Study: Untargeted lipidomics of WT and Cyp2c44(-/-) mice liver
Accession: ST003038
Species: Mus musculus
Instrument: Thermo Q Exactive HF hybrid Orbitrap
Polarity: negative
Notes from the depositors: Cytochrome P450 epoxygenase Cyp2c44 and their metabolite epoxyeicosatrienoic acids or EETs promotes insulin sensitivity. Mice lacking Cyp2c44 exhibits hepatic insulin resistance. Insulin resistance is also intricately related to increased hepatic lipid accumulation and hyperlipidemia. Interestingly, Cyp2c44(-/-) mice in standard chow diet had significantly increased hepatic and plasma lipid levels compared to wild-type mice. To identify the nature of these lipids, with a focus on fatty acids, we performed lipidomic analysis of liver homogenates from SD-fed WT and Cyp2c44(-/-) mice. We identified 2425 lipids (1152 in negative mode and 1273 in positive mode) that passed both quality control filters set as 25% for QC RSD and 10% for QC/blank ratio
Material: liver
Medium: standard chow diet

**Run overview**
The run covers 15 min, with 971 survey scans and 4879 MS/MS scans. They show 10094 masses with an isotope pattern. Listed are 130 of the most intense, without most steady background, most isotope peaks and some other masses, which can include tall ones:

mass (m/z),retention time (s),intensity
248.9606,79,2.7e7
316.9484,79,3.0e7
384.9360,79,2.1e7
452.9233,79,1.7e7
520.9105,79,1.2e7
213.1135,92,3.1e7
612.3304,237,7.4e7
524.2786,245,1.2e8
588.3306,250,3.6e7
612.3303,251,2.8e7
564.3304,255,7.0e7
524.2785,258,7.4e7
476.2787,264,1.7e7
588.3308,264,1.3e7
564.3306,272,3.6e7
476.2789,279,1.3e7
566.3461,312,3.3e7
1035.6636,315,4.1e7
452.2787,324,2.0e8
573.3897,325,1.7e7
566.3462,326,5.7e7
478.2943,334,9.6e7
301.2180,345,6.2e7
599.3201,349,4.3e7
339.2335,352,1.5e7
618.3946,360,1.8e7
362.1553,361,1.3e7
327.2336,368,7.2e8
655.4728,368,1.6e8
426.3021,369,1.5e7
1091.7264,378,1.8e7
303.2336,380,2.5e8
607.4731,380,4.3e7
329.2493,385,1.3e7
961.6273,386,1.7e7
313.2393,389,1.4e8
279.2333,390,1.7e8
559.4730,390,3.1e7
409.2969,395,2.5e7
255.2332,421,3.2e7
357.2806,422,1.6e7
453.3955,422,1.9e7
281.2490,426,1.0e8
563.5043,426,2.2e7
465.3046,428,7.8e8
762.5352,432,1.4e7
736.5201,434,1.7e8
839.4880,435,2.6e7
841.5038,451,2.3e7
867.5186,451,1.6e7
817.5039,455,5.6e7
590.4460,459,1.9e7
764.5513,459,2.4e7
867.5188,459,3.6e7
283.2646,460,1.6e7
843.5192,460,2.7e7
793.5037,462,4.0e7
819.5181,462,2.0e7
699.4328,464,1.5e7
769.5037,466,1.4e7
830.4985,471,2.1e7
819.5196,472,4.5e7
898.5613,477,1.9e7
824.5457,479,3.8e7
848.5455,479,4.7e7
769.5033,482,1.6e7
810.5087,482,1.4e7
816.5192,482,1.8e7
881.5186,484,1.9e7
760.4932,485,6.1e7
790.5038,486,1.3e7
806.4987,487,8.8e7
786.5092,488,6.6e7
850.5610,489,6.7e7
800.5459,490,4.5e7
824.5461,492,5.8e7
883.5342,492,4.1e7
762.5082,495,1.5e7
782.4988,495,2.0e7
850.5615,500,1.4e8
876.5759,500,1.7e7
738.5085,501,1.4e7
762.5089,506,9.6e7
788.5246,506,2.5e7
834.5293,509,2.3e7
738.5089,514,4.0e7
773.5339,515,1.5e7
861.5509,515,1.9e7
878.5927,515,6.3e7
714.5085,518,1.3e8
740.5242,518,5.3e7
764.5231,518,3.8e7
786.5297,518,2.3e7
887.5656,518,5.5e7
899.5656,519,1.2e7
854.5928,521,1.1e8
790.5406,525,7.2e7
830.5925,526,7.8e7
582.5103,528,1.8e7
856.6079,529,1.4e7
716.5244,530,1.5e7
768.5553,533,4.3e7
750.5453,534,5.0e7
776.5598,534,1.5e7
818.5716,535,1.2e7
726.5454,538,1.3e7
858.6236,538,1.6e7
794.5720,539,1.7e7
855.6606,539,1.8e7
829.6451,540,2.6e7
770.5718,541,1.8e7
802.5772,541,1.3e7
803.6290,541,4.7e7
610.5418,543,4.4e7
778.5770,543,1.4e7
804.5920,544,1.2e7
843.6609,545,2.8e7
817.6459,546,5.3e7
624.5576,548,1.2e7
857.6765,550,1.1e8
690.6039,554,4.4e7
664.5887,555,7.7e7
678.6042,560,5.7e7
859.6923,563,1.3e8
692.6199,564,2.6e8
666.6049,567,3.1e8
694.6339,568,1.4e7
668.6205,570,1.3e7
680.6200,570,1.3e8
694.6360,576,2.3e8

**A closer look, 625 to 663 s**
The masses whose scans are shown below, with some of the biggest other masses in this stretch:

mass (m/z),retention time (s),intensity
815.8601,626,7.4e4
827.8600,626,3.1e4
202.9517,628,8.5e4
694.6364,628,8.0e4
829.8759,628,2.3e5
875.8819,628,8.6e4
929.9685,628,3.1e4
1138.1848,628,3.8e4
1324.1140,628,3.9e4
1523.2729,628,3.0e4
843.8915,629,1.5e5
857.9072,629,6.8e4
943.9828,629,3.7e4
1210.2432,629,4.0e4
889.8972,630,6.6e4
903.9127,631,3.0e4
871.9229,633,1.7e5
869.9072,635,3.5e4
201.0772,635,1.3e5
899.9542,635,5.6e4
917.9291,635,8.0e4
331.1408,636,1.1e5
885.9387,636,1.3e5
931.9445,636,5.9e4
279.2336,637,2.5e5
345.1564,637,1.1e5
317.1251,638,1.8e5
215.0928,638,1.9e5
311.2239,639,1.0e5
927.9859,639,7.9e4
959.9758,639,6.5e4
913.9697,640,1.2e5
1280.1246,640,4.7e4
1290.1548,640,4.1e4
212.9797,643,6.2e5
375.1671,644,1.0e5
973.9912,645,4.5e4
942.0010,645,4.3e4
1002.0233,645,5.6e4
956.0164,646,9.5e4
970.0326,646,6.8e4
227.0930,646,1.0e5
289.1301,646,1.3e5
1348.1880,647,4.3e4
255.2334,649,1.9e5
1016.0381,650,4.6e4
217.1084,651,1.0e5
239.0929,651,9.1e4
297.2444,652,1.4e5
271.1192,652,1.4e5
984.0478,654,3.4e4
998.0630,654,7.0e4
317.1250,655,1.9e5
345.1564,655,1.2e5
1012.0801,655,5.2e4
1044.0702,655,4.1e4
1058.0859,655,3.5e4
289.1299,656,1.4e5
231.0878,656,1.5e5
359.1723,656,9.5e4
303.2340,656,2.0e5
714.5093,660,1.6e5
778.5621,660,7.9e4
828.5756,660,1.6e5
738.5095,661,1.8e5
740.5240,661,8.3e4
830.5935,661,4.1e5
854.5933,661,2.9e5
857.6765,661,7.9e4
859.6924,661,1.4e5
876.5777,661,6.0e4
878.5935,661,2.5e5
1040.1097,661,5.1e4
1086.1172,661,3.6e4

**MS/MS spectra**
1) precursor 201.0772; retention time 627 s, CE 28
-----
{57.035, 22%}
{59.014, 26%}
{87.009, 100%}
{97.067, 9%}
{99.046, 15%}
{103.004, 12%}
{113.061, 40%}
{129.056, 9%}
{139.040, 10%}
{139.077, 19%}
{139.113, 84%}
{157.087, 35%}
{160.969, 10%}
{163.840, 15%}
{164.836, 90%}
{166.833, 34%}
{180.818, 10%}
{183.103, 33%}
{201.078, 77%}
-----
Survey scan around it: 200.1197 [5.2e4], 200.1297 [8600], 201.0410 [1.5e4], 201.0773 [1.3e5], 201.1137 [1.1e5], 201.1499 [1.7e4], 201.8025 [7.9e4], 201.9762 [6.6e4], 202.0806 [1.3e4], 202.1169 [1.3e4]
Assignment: Tentative composition C9H13O5-. The call may need more than this one scan. (p = 0.71) The spectrum may be mixed.
Peaks:
201.078 C9H13O5- (precursor)
157.087 C8H13O3- loss of CO2
139.077 C8H11O2- loss of CH2O3
139.040 C7H7O3- loss of C2H6O2
129.056 C6H9O3- loss of C3H4O2
113.061 C6H9O2- loss of C3H4O3
103.004 C3H3O4- loss of C6H10O
99.046 C5H7O2- loss of C4H6O3
97.067 C6H9O- loss of C3H4O4
87.009 C3H3O3- loss of C6H10O2
59.014 C2H3O2- loss of C7H10O3
57.035 C3H5O- loss of C6H8O4

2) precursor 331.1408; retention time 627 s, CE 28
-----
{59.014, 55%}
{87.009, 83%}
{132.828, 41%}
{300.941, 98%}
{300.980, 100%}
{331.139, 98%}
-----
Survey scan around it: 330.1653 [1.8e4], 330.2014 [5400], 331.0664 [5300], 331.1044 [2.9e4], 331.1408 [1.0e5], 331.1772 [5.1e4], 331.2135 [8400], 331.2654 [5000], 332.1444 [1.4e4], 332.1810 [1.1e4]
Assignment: Tentative composition C15H23O8-. This scan alone may not settle the call. The spectrum may be mixed.

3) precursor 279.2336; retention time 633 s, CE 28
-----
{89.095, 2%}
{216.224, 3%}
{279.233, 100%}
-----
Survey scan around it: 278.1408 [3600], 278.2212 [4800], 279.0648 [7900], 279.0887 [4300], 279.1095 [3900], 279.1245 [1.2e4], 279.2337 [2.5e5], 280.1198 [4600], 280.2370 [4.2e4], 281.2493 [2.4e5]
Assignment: Composition C18H31O2-; not identified further. This scan alone may not settle the call.

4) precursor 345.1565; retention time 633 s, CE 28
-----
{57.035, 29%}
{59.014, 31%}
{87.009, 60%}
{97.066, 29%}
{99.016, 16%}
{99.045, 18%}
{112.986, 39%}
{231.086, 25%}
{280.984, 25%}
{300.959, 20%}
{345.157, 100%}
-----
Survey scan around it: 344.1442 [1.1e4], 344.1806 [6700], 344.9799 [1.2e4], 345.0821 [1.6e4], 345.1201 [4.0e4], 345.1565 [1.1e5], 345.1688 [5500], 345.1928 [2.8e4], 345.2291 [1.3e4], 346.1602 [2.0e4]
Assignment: Reads as magnesium adduct ion (MgC15H28NO4Cl-). (p = 0.52) The spectrum may be mixed.

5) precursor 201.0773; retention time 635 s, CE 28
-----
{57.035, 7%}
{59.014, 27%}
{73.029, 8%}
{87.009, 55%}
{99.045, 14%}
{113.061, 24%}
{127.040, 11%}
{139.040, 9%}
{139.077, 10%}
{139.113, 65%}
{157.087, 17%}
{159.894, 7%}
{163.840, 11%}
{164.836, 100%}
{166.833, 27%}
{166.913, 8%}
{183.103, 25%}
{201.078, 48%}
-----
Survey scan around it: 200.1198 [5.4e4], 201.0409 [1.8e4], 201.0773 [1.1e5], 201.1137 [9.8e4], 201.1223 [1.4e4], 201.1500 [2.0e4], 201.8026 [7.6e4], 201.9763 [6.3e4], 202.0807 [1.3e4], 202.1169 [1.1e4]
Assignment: Tentative composition C9H13O5-. The call may need more than this one scan. The spectrum may be mixed.

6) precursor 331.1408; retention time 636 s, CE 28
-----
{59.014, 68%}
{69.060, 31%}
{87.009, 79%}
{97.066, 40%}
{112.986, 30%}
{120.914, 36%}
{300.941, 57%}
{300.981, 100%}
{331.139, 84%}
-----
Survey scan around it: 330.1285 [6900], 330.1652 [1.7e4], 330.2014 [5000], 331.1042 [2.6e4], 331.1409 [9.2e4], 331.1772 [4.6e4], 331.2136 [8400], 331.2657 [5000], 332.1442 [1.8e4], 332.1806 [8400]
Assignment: Tentative composition C15H23O8-. This scan alone may not settle the call. The spectrum may be mixed.

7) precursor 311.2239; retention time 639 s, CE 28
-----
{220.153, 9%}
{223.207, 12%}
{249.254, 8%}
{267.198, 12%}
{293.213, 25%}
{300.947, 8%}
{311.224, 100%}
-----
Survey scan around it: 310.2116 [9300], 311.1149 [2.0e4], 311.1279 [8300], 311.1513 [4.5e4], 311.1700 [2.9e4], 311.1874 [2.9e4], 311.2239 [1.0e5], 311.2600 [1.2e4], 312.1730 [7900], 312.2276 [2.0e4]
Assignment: Likely formula C18H32O4 ([M-H]-, ion C18H31O4-). (p = 0.74) Class: Fatty Acyls. The spectrum may be mixed.
Peaks:
311.224 C18H31O4- (precursor)
293.213 C18H29O3- loss of H2O
267.198 C16H27O3- loss of C2H4O
223.207 C15H27O- loss of C3H4O3

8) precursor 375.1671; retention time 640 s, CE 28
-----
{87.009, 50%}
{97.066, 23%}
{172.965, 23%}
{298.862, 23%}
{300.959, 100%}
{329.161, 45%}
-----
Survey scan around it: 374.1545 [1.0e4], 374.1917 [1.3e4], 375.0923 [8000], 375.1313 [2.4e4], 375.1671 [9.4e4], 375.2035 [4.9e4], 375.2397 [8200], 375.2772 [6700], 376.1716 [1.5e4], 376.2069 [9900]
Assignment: Tentative composition C17H27O9-. This scan alone may not settle the call. Some main peaks are unassigned, so the spectrum may be mixed. The spectrum may be mixed.

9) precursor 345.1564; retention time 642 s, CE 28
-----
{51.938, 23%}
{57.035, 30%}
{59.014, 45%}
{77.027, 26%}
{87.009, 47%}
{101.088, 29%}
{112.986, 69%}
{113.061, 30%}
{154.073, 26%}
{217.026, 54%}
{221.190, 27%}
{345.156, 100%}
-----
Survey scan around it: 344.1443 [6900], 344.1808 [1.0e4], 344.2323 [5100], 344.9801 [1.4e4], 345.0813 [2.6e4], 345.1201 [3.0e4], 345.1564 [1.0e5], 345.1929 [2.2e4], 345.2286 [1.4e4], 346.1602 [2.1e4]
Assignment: Tentative composition C16H25O8-. This scan alone may not settle the call. The spectrum may be mixed.

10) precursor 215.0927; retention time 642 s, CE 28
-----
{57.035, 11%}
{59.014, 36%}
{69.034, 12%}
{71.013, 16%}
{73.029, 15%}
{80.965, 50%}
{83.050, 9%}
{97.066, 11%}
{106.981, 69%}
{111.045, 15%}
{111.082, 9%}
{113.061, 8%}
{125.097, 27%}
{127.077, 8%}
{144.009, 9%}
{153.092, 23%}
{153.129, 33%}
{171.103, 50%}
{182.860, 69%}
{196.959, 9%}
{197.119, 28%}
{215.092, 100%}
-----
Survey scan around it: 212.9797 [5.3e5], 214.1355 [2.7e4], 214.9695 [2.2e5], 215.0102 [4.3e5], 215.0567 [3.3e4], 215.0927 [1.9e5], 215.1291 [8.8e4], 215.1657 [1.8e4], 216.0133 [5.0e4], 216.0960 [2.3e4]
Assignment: Composition C10H15O5-; not identified further. The spectrum may be mixed.

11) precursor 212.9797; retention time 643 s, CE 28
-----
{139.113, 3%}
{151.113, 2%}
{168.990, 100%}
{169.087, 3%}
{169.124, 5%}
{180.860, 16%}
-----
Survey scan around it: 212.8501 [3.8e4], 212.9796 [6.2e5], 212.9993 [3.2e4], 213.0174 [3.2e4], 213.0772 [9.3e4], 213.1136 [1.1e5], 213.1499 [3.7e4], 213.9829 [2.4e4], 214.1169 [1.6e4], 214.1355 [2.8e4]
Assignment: Tentatively PFBA, O=C(O)C(F)(F)C(F)(F)C(F)(F)F (C4HF7O2, [M-H]-). (p = 0.58). Class: Alkyl halides.
Structure candidates for C4HF7O2 [M-H]-, most likely first:
PFBA, O=C(O)C(F)(F)C(F)(F)C(F)(F)F (0.58)
something else (0.42)
Peaks:
168.990 C3F7- loss of CO2

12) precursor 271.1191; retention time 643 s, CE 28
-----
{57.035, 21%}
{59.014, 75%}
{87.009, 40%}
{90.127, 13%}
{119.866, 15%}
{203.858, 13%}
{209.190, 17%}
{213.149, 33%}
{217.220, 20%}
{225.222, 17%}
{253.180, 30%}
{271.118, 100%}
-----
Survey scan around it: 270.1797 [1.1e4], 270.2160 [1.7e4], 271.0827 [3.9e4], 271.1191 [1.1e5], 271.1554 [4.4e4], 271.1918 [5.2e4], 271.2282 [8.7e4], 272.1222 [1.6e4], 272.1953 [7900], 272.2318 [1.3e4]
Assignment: Tentative composition C13H19O6-. This scan alone may not settle the call. The spectrum may be mixed.

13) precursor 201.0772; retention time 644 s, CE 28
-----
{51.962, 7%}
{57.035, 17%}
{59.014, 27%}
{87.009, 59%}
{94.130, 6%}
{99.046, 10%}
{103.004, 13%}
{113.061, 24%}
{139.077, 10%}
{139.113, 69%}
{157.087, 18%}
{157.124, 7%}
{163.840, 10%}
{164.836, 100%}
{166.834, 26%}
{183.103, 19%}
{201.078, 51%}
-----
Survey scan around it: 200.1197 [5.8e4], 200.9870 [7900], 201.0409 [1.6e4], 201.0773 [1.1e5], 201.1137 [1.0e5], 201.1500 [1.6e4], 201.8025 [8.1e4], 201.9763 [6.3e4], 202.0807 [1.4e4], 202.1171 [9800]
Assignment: Tentative composition C9H13O5-. The call may need more than this one scan. The spectrum may be mixed.

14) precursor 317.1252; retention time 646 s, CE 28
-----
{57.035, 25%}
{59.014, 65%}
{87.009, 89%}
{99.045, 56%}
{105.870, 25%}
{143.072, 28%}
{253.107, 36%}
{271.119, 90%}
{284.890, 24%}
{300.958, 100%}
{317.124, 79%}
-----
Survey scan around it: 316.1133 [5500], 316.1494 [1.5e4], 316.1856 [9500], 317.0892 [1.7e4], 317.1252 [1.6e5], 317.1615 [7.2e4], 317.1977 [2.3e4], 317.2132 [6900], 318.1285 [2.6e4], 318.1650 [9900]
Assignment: Composition C14H21O8-; not identified further. (p = 0.94).
Peaks:
317.124 C14H21O8- (precursor)
271.119 C13H19O6- loss of CH2O2
143.072 C7H11O3- loss of C7H10O5
99.045 C5H7O2-
87.009 C3H3O3-
59.014 C2H3O2-
57.035 C3H5O-

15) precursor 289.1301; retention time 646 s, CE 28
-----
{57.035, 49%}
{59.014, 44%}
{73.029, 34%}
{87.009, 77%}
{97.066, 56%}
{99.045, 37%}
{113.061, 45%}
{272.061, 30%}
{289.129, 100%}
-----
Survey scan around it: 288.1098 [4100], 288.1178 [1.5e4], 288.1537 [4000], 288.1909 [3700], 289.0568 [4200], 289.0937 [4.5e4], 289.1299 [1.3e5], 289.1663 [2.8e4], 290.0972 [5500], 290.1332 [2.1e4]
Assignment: Tentative composition C13H21O7-. (p = 0.81).
Peaks:
289.129 C13H21O7- (precursor)
113.061 C6H9O2- loss of C7H12O5
99.045 C5H7O2- loss of C8H14O5
97.066 C6H9O- loss of C7H12O6
87.009 C3H3O3-
73.029 C3H5O2-
59.014 C2H3O2-
57.035 C3H5O-

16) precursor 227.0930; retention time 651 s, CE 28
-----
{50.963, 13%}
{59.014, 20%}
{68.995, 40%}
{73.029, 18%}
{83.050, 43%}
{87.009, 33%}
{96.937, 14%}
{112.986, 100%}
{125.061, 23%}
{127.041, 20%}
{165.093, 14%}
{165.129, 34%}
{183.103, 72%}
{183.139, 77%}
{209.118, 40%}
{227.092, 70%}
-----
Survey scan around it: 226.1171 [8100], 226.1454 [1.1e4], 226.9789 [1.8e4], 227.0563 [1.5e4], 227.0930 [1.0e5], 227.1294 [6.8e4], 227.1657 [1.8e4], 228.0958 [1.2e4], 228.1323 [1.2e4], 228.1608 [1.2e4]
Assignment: Tentative composition C11H15O5-. The spectrum may be mixed.

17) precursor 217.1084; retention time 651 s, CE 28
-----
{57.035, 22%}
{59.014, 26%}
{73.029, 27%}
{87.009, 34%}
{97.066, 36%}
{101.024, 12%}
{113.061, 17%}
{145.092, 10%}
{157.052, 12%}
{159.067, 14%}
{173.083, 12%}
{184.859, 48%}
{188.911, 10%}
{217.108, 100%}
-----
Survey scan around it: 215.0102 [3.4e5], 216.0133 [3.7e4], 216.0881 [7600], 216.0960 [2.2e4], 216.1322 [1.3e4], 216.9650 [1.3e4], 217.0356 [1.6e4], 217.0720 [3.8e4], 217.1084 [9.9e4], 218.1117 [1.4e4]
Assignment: Composition C10H17O5-; not identified further. (p = 0.99).
Peaks:
217.108 C10H17O5- (precursor)
173.083 C8H13O4- loss of C2H4O
159.067 C7H11O4- loss of C3H6O
157.052 C7H9O4- loss of C3H8O
113.061 C6H9O2- loss of C4H8O3
101.024 C4H5O3- loss of C6H12O2
97.066 C6H9O- loss of C4H8O4
87.009 C3H3O3- loss of C7H14O2
73.029 C3H5O2- loss of C7H12O3
59.014 C2H3O2- loss of C8H14O3
57.035 C3H5O- loss of C7H12O4

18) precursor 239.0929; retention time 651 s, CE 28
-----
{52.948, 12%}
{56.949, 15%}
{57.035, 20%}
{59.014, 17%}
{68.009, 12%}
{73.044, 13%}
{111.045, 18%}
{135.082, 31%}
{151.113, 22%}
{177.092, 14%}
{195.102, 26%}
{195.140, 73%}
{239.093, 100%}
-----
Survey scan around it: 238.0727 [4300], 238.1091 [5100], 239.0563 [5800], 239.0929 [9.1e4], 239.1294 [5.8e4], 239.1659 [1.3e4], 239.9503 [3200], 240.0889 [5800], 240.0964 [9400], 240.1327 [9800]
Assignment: Likely formula C12H16O5 ([M-H]-, ion C12H15O5-). (p = 0.76).
Structure candidates for C12H16O5 [M-H]-, most likely first:
CMPF, CCCc1oc(CCC(=O)O)c(C(=O)O)c1C (0.29)
3,4-dimethyl-5-carboxyethyl-2-furanpropanoic acid, Cc1c(CCC(=O)O)oc(CCC(=O)O)c1C (0.04)
something else (0.67)
Peaks:
239.093 C12H15O5- (precursor)
195.102 C11H15O3- loss of CO2
177.092 C11H13O2- loss of CH2O3
151.113 C10H15O- loss of C2O4
135.082 C9H11O- loss of C3H4O4
111.045 C6H7O2- loss of C6H8O3
59.014 C2H3O2- loss of C10H12O3
57.035 C3H5O- loss of C9H10O4

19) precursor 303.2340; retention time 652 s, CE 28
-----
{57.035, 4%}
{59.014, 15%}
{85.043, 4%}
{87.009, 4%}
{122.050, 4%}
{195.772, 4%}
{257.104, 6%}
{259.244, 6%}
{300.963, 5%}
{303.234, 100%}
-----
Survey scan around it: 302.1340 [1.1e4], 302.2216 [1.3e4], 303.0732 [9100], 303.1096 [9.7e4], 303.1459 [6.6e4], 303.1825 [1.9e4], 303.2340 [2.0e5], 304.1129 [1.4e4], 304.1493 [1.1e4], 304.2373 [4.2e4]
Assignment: Composition C20H31O2-; not identified further. This scan alone may not settle the call.

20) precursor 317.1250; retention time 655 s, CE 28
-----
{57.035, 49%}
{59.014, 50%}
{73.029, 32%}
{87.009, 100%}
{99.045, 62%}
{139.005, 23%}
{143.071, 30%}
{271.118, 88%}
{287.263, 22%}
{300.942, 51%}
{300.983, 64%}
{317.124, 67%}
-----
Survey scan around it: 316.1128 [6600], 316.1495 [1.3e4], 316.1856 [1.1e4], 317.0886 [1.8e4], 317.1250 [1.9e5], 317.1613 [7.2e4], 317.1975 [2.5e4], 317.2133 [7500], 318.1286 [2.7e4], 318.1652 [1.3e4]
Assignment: Composition C14H21O8-; not identified further. (p = 0.99).
Peaks:
317.124 C14H21O8- (precursor)
143.071 C7H11O3- loss of C7H10O5
99.045 C5H7O2-
87.009 C3H3O3-
73.029 C3H5O2-
59.014 C2H3O2-
57.035 C3H5O-

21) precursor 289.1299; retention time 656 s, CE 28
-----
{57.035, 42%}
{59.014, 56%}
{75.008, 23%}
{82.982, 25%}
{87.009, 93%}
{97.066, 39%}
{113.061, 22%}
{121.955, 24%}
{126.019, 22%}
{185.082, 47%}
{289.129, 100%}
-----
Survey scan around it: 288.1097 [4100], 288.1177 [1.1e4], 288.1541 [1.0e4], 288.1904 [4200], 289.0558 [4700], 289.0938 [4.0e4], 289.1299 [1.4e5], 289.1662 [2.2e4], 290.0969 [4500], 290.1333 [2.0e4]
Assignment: Tentative composition C13H21O7-. (p = 0.73).
Peaks:
289.129 C13H21O7- (precursor)
185.082 C9H13O4- loss of C4H8O3
113.061 C6H9O2- loss of C7H12O5
97.066 C6H9O- loss of C7H12O6
87.009 C3H3O3-
75.008 C2H3O3-
59.014 C2H3O2-
57.035 C3H5O-

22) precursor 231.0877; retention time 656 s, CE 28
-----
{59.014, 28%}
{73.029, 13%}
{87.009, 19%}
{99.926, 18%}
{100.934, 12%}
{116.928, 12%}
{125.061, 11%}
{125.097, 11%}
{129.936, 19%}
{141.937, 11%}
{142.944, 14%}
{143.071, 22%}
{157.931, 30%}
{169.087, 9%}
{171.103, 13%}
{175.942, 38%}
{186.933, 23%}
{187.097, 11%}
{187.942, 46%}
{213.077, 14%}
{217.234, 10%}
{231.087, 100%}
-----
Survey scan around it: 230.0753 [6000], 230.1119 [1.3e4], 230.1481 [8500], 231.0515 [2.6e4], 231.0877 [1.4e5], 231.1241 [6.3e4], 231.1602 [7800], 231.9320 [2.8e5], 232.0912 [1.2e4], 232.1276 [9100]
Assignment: Tentative composition C10H15O6-. The call may need more than this one scan.

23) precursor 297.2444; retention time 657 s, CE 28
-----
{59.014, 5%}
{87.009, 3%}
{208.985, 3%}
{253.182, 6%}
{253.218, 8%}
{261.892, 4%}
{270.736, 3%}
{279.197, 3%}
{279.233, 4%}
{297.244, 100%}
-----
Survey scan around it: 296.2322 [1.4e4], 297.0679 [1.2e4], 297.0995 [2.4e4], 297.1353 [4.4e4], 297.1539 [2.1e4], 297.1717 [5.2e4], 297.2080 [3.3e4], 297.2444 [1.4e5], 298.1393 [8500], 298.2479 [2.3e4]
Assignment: Composition C18H33O3-; not identified further. (p = 0.97).
Peaks:
297.244 C18H33O3- (precursor)
279.233 C18H31O2- loss of H2O
253.218 C16H29O2- loss of C2H4O
253.182 C15H25O3- loss of C3H8
87.009 C3H3O3-
59.014 C2H3O2-

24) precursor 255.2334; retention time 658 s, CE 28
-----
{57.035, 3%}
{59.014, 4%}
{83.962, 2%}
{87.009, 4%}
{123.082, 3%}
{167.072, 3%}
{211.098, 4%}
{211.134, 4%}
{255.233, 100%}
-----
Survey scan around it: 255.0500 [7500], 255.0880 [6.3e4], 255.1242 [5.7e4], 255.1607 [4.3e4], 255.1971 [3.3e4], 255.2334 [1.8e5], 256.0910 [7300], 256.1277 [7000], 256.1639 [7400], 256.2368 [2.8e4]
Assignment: Likely formula C16H32O2 ([M-H]-, ion C16H31O2-). The spectrum may be mixed.

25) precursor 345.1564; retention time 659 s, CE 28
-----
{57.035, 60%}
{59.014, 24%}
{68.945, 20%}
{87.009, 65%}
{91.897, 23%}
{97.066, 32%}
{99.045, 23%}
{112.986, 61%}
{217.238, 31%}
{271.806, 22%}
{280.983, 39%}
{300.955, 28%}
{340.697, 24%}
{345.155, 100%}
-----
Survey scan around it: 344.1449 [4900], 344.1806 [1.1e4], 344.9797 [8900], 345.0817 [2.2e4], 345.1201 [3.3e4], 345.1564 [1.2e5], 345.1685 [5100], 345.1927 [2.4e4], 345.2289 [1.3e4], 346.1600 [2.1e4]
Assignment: Tentative composition C16H25O8-. This scan alone may not settle the call.

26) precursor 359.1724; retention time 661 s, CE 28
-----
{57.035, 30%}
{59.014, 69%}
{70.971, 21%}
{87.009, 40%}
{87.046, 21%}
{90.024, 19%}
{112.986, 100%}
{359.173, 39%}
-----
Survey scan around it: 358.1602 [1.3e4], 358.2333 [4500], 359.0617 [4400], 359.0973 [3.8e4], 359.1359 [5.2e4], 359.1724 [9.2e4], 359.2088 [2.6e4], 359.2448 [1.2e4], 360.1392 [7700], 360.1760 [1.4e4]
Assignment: Small ions: 87.046 C4H7O2-, 87.009 C3H3O3-, 59.014 C2H3O2-, 57.035 C3H5O-. No formula scored well. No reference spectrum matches. The spectrum may be mixed.

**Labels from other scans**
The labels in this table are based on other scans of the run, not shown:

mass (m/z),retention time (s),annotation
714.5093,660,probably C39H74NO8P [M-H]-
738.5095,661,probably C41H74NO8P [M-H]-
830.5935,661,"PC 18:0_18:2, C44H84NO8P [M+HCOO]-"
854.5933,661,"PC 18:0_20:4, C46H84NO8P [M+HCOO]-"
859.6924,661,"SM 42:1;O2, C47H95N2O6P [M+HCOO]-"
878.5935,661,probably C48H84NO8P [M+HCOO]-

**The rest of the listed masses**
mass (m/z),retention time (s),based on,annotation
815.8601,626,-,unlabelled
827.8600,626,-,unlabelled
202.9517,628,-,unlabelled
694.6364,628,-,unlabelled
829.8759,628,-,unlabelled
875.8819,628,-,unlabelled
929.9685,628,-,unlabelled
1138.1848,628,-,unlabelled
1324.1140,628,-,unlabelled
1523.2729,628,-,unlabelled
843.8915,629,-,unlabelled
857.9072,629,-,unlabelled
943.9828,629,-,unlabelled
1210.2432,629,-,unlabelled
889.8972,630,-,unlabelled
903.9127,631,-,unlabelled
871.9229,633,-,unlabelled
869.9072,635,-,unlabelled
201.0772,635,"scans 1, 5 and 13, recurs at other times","tentatively C9H13O5- (the spectrum may be mixed) (perhaps background, or a peak's tail)"
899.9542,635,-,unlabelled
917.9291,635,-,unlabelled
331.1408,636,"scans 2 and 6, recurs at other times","tentatively C15H23O8- (the spectrum may be mixed) (perhaps background, or a peak's tail)"
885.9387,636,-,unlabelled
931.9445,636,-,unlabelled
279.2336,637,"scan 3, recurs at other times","probably C18H31O2- (perhaps background, or a peak's tail)"
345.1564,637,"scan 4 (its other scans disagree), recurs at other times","probably a magnesium adduct ion (perhaps background, or a peak's tail)"
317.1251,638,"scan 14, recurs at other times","C14H21O8- (perhaps background, or a peak's tail)"
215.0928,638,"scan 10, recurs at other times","probably C10H15O5- (the spectrum may be mixed) (perhaps background, or a peak's tail)"
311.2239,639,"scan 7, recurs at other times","probably C18H32O4 [M-H]- (the spectrum may be mixed) (perhaps background, or a peak's tail)"
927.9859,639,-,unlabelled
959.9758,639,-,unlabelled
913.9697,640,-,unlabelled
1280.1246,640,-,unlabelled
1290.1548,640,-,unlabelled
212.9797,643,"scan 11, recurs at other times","tentatively PFBA, C4HF7O2 [M-H]-, usually a lab contaminant (perhaps background, or a peak's tail)"
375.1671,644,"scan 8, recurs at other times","tentatively C17H27O9- (the spectrum may be mixed) (perhaps background, or a peak's tail)"
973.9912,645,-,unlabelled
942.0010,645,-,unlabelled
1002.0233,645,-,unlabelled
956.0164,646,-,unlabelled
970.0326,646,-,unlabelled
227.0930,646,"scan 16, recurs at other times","tentatively C11H15O5- (the spectrum may be mixed) (perhaps background, or a peak's tail)"
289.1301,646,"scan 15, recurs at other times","tentatively C13H21O7- (perhaps background, or a peak's tail)"
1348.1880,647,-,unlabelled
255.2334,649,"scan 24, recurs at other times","probably C16H32O2 [M-H]- (the spectrum may be mixed) (perhaps background, or a peak's tail)"
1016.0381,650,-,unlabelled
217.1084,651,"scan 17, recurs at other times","C10H17O5- (perhaps background, or a peak's tail)"
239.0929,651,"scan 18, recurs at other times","probably C12H16O5 [M-H]- (perhaps background, or a peak's tail)"
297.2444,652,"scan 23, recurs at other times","C18H33O3- (perhaps background, or a peak's tail)"
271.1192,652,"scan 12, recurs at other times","tentatively C13H19O6- (the spectrum may be mixed) (perhaps background, or a peak's tail)"
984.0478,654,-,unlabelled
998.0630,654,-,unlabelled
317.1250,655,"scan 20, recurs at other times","C14H21O8- (perhaps background, or a peak's tail)"
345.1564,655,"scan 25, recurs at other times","tentatively C16H25O8- (perhaps background, or a peak's tail)"
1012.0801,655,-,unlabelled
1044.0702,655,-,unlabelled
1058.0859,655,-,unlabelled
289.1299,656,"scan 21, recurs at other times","tentatively C13H21O7- (perhaps background, or a peak's tail)"
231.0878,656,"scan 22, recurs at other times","tentatively C10H15O6- (perhaps background, or a peak's tail)"
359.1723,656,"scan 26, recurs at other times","unlabelled (perhaps background, or a peak's tail)"
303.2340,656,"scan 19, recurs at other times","probably C20H31O2- (perhaps background, or a peak's tail)"
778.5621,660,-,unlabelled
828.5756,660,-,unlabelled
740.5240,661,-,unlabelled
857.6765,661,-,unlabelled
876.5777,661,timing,probably [M-H+HCOONa]- of the molecule that gives 854.5933 (PC 18:0_20:4)
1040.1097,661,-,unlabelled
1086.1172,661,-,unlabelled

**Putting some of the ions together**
- At 661 s, 2 masses probably come from one molecule, PC 18:0_20:4 (C46H84NO8P): 854.5933 [M+HCOO]- and 876.5777 [M-H+HCOONa]-.